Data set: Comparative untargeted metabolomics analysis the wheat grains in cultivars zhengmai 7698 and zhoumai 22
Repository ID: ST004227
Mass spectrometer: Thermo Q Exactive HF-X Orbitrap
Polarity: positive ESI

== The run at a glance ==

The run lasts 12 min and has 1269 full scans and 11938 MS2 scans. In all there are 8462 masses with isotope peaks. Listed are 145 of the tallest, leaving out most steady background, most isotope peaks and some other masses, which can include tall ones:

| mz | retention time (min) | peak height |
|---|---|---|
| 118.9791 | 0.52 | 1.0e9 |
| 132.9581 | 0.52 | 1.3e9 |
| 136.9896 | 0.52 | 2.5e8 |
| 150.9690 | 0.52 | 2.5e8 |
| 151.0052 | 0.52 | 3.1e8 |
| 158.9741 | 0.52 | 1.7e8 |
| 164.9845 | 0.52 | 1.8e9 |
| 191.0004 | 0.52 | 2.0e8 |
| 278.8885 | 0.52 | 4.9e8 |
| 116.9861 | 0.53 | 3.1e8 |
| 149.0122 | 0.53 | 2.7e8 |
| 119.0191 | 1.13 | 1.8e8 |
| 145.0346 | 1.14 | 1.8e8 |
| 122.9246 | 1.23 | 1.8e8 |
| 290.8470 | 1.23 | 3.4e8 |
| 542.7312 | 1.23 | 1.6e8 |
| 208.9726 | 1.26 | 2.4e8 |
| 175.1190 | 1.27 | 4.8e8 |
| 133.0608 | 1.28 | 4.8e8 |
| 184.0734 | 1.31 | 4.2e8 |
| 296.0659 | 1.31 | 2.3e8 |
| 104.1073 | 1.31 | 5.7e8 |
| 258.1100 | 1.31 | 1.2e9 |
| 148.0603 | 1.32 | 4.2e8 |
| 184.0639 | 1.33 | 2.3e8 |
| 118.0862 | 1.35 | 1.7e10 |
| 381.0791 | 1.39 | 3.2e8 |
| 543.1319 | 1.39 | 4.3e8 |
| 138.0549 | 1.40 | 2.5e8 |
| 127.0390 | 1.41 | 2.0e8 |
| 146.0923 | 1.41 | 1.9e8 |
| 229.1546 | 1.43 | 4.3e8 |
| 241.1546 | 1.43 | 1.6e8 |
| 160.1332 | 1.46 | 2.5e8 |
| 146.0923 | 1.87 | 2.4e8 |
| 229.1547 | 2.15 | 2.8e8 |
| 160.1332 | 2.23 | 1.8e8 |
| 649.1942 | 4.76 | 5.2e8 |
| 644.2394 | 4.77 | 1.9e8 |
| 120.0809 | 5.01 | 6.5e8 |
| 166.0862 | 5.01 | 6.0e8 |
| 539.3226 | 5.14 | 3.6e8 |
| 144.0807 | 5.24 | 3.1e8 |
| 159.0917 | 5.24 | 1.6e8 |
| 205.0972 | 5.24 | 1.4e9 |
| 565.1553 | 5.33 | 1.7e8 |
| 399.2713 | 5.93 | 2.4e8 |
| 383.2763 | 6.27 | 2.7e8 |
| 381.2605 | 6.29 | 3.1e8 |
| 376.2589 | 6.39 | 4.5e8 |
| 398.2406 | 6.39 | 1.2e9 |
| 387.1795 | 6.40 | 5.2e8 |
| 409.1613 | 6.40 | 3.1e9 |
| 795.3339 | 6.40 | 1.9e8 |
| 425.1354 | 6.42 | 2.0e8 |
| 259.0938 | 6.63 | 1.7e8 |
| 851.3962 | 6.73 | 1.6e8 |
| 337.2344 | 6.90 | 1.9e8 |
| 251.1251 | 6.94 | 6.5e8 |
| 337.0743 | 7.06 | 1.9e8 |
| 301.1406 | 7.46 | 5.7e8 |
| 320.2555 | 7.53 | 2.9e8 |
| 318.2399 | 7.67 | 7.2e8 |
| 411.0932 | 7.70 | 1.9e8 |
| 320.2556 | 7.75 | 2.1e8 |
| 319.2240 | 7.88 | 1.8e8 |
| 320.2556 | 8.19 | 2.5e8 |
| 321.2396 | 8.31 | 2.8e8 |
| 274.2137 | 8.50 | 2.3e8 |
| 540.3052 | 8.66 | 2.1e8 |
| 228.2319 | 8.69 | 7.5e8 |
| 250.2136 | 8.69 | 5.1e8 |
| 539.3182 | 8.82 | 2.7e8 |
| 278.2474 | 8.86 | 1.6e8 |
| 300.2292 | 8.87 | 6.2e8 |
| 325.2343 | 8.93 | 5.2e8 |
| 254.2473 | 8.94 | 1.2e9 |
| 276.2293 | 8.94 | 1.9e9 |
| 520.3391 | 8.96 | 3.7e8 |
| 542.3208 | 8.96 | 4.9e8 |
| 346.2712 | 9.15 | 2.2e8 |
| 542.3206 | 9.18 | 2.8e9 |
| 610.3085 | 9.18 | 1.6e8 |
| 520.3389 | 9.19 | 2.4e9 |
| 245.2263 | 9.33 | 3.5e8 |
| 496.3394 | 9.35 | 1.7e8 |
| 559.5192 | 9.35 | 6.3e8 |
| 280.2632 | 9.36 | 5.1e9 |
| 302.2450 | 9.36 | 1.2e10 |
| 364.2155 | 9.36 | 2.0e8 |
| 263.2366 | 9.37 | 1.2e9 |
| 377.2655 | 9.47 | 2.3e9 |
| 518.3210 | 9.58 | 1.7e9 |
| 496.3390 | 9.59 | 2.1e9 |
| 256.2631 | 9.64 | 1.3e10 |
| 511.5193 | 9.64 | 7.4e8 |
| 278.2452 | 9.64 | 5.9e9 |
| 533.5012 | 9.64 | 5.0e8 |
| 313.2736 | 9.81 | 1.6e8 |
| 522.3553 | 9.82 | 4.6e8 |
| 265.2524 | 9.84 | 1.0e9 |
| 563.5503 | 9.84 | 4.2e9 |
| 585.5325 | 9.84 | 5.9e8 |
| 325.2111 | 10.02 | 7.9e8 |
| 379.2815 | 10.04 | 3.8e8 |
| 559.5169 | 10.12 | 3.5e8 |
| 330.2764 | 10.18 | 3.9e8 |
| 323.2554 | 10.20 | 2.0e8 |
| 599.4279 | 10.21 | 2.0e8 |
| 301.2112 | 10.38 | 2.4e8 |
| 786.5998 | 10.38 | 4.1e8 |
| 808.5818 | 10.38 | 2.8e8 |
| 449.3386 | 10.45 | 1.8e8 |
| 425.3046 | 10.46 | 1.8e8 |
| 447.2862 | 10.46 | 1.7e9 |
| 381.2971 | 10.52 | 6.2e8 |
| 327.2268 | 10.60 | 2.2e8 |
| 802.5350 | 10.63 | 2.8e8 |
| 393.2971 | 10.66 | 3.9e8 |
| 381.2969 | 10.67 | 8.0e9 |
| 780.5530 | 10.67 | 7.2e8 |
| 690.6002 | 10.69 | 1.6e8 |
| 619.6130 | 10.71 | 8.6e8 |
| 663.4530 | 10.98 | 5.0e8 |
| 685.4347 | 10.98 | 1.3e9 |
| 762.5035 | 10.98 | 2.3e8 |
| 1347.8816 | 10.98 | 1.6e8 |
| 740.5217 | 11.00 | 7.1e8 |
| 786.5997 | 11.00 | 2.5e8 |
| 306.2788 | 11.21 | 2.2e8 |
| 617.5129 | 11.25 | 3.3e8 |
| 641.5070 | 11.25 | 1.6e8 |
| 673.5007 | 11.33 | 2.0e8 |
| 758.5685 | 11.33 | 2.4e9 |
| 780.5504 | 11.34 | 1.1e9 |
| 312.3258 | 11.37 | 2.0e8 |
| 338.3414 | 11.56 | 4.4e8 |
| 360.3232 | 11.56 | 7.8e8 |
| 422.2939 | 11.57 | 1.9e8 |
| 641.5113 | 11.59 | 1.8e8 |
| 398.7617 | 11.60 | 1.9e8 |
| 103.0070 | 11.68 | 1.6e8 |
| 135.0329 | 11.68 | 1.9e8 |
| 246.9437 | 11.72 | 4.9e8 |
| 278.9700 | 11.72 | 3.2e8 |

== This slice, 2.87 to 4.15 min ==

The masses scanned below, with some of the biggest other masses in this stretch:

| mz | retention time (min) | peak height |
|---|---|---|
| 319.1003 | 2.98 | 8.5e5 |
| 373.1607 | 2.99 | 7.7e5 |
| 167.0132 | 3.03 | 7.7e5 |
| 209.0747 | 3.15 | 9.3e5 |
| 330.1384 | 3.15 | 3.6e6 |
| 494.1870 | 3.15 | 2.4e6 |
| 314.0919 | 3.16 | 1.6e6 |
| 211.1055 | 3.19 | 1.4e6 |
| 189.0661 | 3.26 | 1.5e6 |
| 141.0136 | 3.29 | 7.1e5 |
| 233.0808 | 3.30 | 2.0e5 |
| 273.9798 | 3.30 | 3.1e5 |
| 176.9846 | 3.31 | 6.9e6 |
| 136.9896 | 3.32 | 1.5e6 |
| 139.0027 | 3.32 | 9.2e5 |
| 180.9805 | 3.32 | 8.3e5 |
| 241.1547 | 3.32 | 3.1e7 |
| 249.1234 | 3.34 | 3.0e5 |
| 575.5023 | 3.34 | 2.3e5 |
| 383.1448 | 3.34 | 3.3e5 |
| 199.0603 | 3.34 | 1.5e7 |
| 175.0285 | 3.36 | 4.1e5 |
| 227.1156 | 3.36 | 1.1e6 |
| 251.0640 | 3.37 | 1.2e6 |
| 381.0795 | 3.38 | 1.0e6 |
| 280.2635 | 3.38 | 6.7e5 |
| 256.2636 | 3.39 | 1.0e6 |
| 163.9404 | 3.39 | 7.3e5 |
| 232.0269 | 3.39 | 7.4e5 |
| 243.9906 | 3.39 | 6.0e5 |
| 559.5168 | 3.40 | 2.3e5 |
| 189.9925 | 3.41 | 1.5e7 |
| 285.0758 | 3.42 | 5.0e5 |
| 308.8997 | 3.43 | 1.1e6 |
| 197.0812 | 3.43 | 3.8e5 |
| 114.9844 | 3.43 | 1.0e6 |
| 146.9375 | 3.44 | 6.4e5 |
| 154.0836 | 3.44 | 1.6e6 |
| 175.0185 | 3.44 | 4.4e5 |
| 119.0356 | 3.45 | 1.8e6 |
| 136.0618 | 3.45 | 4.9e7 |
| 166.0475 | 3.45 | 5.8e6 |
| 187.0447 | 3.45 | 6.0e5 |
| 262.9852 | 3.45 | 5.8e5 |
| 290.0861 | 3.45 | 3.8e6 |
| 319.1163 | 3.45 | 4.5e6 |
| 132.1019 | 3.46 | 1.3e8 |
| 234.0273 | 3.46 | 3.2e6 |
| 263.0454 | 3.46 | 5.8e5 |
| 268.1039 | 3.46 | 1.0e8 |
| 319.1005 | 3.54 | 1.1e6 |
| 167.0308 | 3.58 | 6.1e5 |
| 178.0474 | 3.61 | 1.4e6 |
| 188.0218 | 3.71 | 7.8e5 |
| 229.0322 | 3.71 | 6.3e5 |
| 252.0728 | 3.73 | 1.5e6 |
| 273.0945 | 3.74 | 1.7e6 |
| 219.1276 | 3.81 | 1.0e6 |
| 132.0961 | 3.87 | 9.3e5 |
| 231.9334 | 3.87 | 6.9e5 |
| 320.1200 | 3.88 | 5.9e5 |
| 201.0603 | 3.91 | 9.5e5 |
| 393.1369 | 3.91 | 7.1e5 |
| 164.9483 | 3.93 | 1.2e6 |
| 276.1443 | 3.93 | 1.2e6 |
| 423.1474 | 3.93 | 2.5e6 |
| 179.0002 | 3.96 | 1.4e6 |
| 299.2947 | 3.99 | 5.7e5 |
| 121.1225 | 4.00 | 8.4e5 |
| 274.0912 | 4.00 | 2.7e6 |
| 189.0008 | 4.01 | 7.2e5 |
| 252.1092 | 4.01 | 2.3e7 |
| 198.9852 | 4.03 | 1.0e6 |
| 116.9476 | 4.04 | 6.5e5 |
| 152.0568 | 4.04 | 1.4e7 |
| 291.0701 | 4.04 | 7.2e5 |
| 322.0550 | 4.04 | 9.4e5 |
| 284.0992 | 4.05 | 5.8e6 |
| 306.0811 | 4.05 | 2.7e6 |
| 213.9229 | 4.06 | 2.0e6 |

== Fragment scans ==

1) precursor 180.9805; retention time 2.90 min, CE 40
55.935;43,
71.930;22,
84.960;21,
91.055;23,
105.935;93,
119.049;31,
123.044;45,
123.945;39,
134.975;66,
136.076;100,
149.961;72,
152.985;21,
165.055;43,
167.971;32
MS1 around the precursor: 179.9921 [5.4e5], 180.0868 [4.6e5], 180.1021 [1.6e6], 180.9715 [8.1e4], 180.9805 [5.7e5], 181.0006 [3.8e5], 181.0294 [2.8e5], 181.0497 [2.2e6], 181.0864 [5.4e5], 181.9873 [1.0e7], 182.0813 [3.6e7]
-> Reads as inorganic or metal-containing ion. The spectrum may be mixed.

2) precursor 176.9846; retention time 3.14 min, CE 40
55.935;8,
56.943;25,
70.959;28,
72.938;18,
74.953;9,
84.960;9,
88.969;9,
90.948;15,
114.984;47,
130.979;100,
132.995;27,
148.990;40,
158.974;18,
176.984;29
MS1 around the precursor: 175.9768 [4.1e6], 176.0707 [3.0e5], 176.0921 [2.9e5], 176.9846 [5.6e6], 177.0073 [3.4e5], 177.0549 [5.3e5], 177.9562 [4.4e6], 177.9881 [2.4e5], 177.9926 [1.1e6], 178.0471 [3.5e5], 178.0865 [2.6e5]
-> Reads as inorganic or metal-containing ion.

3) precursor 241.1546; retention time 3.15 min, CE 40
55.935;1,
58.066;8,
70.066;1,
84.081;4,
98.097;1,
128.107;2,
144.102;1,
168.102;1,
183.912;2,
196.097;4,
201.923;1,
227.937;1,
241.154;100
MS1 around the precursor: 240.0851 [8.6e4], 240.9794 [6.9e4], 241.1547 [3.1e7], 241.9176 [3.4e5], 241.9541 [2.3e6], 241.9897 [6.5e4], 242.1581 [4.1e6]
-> The ion is C12H21N2O3+.
Peak formulas, by exact mass: 58.066 C3H8N+ | 70.066 C4H8N+ | 84.081 C5H10N+ | 98.097 C6H12N+ | 128.107 C7H14NO+ | 144.102 C7H14NO2+ (loss of C5H7NO) | 168.102 C9H14NO2+ (loss of C3H7NO) | 196.097 C10H14NO3+ (loss of C2H7N) | 241.154 C12H21N2O3+ precursor

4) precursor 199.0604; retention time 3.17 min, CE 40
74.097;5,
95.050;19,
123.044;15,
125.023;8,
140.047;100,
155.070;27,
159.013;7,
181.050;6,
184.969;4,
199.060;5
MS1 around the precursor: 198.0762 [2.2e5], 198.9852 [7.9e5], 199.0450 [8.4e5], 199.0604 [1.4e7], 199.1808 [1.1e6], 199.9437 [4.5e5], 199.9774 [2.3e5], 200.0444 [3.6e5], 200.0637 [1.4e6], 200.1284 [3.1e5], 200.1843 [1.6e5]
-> Syringic acid, C9H10O5, [M+H]+, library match (level 2). SMILES COc1cc(C(=O)O)cc(OC)c1O.
Peak formulas, by exact mass: 95.050 C6H7O+ | 123.044 C7H7O2+ (loss of C2H4O3) | 125.023 C6H5O3+ (loss of C3H6O2) | 140.047 C7H8O3+• | 155.070 C8H11O3+ (loss of CO2) | 181.050 C9H9O4+ (loss of H2O) | 199.060 C9H11O5+ precursor

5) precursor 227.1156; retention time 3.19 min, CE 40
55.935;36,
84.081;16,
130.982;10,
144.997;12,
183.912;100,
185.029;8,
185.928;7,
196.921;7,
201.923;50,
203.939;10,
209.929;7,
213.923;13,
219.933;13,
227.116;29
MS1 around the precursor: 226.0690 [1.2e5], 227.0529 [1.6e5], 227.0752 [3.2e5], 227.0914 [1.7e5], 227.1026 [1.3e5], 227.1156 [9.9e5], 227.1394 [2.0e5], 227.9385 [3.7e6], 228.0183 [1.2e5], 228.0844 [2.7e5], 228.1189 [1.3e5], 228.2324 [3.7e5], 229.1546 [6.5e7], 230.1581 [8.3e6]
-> The ion is C12H16N2NaO+. Another ion of the same compound would help confirm this. Some main peaks are unassigned, so the spectrum may be mixed. The spectrum may be mixed.

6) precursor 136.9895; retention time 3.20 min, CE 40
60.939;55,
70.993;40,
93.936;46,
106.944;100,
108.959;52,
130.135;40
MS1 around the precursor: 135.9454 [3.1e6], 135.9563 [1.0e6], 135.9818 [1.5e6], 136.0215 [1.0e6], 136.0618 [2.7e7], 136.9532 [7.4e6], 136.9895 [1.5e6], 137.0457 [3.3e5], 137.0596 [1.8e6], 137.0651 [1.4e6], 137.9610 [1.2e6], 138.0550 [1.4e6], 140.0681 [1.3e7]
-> Reads as inorganic or metal-containing ion. The spectrum may be mixed.

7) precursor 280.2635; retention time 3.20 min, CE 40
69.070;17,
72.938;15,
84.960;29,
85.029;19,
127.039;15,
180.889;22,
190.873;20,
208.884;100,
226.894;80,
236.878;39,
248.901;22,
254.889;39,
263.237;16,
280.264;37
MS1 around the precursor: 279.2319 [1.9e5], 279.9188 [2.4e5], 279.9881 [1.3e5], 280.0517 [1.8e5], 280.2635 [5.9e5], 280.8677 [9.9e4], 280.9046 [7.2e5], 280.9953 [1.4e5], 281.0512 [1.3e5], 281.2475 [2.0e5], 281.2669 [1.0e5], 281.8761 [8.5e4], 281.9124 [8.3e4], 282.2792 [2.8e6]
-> Low-mass fragments fit 69.070 C5H9+. Formula: undetermined. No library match. The spectrum may be mixed.

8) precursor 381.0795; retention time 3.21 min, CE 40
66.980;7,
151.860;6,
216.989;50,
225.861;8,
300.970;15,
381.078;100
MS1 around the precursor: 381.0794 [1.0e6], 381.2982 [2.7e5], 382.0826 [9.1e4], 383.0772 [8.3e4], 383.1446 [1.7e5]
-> Reads as inorganic or metal-containing ion.

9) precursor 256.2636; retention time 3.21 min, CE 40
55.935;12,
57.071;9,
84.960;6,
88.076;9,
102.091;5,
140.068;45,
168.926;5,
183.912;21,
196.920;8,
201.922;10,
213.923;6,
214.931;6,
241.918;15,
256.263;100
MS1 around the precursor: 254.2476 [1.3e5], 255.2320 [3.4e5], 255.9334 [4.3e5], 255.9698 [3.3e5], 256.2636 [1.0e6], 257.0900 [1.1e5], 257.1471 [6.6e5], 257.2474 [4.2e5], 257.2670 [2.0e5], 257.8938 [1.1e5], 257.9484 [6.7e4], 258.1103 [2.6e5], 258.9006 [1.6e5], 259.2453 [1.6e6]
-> Ion C16H34NO+, likely [M+H]+ of C16H33NO; structure open.

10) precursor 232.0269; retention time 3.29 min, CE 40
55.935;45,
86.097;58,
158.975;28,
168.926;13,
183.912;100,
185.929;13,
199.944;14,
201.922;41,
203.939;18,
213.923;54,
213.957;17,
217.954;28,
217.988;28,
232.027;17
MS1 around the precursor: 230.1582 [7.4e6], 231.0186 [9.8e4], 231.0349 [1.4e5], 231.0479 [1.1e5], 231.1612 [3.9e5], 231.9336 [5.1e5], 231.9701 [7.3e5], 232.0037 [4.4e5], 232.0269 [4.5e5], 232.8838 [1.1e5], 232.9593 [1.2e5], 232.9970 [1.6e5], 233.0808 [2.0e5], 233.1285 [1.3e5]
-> Reads as inorganic or metal-containing ion. The spectrum may be mixed.

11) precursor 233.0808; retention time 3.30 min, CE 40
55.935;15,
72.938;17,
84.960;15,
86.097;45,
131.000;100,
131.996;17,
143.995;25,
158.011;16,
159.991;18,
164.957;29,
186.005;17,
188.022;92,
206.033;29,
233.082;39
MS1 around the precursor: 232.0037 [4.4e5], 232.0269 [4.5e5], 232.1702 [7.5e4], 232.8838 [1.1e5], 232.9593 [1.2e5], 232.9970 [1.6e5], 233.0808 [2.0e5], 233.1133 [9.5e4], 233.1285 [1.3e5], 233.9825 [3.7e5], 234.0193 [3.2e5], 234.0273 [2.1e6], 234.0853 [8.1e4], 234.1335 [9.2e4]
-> Low-mass fragments fit 86.097 C5H12N+. Formula: undetermined. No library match. The spectrum may be mixed.

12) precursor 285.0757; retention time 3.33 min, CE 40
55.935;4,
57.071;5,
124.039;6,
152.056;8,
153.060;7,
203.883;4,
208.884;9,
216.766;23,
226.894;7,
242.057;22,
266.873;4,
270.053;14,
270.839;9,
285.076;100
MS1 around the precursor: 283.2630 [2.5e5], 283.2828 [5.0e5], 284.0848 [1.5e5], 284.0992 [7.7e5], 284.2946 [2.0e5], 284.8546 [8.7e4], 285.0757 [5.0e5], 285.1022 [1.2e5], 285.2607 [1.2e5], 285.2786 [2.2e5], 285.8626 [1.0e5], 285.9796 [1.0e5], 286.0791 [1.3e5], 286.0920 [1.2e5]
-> Ion C16H13O5+, likely [M+H]+ of C16H12O5; structure open. The spectrum may be mixed.

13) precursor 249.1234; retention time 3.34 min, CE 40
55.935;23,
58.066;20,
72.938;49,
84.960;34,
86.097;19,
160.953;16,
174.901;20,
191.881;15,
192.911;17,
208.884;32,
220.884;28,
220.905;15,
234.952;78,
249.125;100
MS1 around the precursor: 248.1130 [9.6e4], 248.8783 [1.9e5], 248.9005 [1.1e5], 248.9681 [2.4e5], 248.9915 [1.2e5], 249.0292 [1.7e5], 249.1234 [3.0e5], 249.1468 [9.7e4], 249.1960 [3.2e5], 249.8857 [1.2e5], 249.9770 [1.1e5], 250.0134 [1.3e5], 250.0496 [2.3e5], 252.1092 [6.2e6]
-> Reads as inorganic or metal-containing ion. The spectrum may be mixed.

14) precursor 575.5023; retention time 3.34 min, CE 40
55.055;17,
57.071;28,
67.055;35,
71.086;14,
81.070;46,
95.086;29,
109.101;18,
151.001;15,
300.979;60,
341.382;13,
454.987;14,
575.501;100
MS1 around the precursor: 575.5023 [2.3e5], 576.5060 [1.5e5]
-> Low-mass fragments fit 109.101 C8H13+, 95.086 C7H11+, 81.070 C6H9+, 71.086 C5H11+, 67.055 C5H7+, 57.071 C4H9+, 55.055 C4H7+. Formula: undetermined. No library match.

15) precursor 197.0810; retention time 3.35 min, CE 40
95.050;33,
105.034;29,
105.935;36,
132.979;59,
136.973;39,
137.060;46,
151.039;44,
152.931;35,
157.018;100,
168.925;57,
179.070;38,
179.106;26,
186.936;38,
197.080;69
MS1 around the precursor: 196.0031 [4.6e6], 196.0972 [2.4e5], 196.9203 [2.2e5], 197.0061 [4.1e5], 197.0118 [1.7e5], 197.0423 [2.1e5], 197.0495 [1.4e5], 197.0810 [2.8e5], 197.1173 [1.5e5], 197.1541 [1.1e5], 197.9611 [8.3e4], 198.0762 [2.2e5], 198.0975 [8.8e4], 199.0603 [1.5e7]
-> Mass differences fit H2O to 179.070, C2H6O to 151.039, C2H4O2 to 137.060. Low-mass fragments fit 95.050 C6H7O+. Formula: undetermined. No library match. The spectrum may be mixed.

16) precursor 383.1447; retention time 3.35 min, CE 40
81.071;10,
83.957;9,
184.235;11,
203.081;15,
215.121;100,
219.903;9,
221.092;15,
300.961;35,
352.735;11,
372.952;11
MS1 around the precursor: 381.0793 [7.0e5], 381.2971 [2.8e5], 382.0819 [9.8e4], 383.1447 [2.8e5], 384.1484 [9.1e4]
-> Mass differences fit C6H10O5 to 221.092, C6H12O6 to 203.081. Low-mass fragments fit 81.071 C6H9+. Formula: undetermined. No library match.

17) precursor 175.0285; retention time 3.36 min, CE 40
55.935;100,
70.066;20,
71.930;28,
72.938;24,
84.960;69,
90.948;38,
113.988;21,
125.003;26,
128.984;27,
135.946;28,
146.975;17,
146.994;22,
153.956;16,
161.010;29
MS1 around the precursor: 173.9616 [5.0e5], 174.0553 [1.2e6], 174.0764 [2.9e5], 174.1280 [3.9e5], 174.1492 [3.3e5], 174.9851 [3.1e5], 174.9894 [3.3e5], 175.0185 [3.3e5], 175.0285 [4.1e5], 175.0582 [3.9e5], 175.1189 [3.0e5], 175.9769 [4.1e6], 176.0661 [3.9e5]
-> Reads as inorganic or metal-containing ion. The spectrum may be mixed.

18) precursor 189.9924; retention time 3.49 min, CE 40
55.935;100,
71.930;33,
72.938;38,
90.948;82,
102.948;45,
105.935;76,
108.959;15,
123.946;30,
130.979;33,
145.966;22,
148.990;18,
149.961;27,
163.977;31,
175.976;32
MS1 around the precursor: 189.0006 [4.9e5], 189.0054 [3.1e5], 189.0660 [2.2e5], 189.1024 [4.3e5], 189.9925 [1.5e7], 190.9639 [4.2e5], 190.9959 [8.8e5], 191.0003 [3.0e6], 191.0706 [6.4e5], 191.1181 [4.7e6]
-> Reads as inorganic or metal-containing ion.

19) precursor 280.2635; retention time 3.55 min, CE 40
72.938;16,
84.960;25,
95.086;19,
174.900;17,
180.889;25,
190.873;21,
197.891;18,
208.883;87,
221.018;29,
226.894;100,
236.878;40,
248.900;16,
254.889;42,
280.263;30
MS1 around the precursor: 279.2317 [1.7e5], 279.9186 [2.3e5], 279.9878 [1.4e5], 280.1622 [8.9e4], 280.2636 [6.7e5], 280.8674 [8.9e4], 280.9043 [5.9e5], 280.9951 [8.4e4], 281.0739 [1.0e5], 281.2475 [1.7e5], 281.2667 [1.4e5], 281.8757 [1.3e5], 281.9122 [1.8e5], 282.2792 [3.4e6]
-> Low-mass fragments fit 95.086 C7H11+. Formula: undetermined. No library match. The spectrum may be mixed.

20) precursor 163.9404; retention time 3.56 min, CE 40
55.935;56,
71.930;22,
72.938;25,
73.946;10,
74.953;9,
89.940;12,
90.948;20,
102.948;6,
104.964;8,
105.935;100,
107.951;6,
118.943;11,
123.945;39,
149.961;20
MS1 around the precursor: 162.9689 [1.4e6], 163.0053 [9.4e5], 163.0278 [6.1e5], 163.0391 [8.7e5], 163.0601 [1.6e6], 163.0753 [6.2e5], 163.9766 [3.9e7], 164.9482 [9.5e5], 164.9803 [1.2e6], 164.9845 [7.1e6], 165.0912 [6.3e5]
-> Reads as inorganic or metal-containing ion. The spectrum may be mixed.

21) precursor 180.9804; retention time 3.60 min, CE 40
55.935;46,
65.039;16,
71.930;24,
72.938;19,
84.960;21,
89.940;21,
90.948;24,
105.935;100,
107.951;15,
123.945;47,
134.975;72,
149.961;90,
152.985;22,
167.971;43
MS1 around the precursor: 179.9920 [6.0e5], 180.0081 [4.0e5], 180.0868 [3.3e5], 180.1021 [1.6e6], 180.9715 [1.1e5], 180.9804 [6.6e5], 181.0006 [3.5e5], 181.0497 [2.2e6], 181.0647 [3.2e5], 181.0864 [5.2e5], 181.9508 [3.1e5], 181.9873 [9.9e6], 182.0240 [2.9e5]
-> Reads as inorganic or metal-containing ion. The spectrum may be mixed.

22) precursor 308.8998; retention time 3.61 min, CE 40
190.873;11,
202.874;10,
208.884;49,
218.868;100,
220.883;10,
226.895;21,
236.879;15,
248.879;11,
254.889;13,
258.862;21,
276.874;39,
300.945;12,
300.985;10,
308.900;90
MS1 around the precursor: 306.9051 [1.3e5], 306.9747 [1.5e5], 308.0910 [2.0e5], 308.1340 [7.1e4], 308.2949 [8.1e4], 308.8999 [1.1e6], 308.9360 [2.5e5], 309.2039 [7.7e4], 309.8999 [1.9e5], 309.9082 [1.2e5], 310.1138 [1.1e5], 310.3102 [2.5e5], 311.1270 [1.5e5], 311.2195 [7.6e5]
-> Reads as inorganic or metal-containing ion.

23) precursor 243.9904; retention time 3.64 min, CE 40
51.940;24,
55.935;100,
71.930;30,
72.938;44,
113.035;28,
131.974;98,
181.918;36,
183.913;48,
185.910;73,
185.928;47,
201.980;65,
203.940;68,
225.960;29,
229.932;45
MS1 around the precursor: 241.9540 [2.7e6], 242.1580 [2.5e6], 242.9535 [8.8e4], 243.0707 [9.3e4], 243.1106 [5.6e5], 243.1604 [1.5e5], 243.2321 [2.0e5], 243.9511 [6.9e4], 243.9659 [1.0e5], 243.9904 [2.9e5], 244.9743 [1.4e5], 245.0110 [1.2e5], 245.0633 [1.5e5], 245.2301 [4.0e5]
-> Reads as inorganic or metal-containing ion.

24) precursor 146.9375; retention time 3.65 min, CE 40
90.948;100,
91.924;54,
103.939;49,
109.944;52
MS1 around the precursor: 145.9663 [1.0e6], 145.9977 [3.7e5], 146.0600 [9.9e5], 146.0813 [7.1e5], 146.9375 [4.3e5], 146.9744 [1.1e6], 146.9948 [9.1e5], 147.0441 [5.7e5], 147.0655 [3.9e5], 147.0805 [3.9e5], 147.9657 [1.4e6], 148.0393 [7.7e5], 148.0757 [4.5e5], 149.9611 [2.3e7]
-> Reads as inorganic or metal-containing ion. The spectrum may be mixed.

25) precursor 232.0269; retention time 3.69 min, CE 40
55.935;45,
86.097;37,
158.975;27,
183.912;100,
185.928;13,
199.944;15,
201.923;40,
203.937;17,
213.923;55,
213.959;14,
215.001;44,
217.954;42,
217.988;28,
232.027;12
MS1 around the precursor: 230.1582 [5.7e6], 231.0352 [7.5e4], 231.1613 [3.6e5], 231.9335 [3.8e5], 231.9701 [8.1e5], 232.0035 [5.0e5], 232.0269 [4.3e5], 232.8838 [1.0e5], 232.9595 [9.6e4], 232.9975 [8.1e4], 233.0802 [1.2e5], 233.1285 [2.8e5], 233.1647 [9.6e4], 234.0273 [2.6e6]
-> Reads as inorganic or metal-containing ion. The spectrum may be mixed.

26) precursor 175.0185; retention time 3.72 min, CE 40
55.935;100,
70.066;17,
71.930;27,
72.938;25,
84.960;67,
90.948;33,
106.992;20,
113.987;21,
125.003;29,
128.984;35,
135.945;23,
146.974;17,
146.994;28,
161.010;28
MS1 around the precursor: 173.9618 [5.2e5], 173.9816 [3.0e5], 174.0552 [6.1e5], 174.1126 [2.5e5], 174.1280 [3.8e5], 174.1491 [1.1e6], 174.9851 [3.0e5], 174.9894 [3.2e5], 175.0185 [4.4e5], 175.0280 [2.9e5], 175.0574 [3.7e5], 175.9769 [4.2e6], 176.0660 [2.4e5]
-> Reads as inorganic or metal-containing ion. The spectrum may be mixed.

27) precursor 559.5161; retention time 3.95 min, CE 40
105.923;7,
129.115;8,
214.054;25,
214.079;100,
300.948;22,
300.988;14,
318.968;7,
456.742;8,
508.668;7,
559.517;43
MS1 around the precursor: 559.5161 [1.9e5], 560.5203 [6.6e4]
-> The ion is C34H68N2NaO2+. Another ion of the same compound would help confirm this.

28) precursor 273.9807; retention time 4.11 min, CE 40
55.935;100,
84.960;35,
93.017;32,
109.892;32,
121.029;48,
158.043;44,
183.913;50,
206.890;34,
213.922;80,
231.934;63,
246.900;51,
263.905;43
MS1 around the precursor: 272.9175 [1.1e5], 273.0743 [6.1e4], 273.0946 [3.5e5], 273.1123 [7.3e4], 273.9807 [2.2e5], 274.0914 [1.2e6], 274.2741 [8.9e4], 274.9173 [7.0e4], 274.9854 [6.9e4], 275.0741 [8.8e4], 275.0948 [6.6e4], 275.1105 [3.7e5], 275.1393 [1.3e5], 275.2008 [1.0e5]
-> Reads as inorganic or metal-containing ion. The spectrum may be mixed.

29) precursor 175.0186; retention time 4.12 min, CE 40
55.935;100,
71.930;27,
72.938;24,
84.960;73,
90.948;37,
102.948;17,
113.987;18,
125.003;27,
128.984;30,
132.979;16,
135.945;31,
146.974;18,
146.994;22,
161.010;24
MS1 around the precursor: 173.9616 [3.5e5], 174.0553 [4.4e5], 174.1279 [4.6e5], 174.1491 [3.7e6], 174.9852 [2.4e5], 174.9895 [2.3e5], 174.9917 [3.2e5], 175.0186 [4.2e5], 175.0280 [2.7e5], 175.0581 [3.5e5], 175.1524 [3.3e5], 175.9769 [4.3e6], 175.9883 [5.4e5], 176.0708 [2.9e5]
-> Reads as inorganic or metal-containing ion. The spectrum may be mixed.

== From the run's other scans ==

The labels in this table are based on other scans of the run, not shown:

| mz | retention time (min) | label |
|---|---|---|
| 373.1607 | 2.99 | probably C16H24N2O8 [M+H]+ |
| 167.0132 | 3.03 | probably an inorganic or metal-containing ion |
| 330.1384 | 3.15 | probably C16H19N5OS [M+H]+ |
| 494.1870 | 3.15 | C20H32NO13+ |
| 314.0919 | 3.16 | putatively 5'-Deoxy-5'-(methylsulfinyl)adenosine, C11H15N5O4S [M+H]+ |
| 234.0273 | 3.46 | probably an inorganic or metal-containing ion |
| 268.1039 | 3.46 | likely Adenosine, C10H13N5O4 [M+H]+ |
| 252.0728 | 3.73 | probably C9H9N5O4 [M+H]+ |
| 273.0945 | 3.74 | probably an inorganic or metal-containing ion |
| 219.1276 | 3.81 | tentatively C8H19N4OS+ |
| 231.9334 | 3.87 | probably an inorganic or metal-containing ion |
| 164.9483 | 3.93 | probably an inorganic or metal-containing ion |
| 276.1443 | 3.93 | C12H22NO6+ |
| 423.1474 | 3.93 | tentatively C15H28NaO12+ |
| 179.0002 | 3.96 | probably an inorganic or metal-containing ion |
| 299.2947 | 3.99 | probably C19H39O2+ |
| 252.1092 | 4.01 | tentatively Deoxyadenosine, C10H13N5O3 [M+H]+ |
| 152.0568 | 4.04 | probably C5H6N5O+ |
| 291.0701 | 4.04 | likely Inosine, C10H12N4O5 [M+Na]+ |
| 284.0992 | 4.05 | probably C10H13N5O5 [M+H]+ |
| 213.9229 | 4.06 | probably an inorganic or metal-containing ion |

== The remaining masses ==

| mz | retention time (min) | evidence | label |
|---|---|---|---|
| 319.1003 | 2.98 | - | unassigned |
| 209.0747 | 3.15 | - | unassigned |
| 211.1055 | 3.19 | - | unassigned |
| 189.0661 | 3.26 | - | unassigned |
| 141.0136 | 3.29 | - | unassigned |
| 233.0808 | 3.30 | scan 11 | unassigned |
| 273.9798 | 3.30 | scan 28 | probably an inorganic or metal-containing ion |
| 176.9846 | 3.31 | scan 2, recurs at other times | probably an inorganic or metal-containing ion (perhaps background, or a peak's tail) |
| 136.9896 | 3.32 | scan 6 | probably an inorganic or metal-containing ion |
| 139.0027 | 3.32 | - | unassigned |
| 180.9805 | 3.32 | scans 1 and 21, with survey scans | probably an isotope peak of 178.9850 |
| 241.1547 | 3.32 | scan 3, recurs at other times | C12H21N2O3+ (perhaps background, or a peak's tail) |
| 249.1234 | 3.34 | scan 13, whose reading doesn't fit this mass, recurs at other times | unassigned (perhaps background, or a peak's tail) |
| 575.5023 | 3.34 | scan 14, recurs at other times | unassigned (perhaps background, or a peak's tail) |
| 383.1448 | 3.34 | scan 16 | unassigned |
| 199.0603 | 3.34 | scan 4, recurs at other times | putatively Syringic acid, C9H10O5 [M+H]+ (perhaps background, or a peak's tail) |
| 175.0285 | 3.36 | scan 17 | probably an inorganic or metal-containing ion |
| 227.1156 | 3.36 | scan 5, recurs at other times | probably C12H16N2NaO+ (the spectrum may be mixed) (perhaps background, or a peak's tail) |
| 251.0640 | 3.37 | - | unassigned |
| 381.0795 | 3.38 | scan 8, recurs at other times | probably an inorganic or metal-containing ion (perhaps background, or a peak's tail) |
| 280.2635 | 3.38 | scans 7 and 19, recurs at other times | unassigned (perhaps background, or a peak's tail) |
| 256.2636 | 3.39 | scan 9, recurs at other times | probably C16H33NO [M+H]+ (perhaps background, or a peak's tail) |
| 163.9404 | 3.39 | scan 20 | probably an inorganic or metal-containing ion |
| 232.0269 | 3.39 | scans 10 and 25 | probably an inorganic or metal-containing ion |
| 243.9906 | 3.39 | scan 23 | probably an inorganic or metal-containing ion |
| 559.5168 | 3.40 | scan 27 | probably C34H68N2NaO2+ |
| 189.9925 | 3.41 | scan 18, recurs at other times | probably an inorganic or metal-containing ion (perhaps background, or a peak's tail) |
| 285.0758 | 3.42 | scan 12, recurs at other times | probably C16H12O5 [M+H]+ (the spectrum may be mixed) (perhaps background, or a peak's tail) |
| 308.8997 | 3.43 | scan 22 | probably an inorganic or metal-containing ion |
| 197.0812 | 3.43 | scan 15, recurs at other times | unassigned (perhaps background, or a peak's tail) |
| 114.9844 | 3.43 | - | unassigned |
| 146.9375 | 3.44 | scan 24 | probably an inorganic or metal-containing ion |
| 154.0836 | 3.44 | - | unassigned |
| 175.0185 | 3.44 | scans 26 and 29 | probably an inorganic or metal-containing ion |
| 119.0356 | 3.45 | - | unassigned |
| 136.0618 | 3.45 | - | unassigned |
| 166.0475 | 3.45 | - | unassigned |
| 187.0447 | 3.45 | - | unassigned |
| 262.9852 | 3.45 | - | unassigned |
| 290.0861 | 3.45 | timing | probably [M+Na]+ of the molecule that gives 268.1039 (likely Adenosine) |
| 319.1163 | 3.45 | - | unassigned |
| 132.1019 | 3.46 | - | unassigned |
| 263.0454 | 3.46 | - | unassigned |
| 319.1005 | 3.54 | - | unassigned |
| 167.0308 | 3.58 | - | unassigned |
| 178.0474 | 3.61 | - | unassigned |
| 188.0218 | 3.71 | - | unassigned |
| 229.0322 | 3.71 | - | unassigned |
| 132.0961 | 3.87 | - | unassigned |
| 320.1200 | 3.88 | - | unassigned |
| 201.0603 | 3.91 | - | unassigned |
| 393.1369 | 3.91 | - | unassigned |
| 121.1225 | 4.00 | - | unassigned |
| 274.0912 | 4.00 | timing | probably [M+Na]+ of the molecule that gives 252.1092 (tentatively Deoxyadenosine) |
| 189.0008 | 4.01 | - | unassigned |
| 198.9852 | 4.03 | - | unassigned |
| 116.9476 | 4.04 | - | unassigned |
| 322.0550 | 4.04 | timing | probably [M+K]+ of the molecule that gives 284.0992 (C10H13N5O5) |
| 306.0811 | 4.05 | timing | probably [M+Na]+ of the molecule that gives 284.0992 (C10H13N5O5) |

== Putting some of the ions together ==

- At 3.46 min, 2 masses probably come from one molecule, likely Adenosine (C10H13N5O4): 268.1039 [M+H]+ and 290.0861 [M+Na]+.
- At 4.01 min, 2 masses probably come from one molecule, tentatively Deoxyadenosine (C10H13N5O3): 252.1092 [M+H]+ and 274.0912 [M+Na]+.
- At 4.05 min, 3 masses probably come from one molecule, C10H13N5O5: 284.0992 [M+H]+, 306.0811 [M+Na]+ and 322.0550 [M+K]+.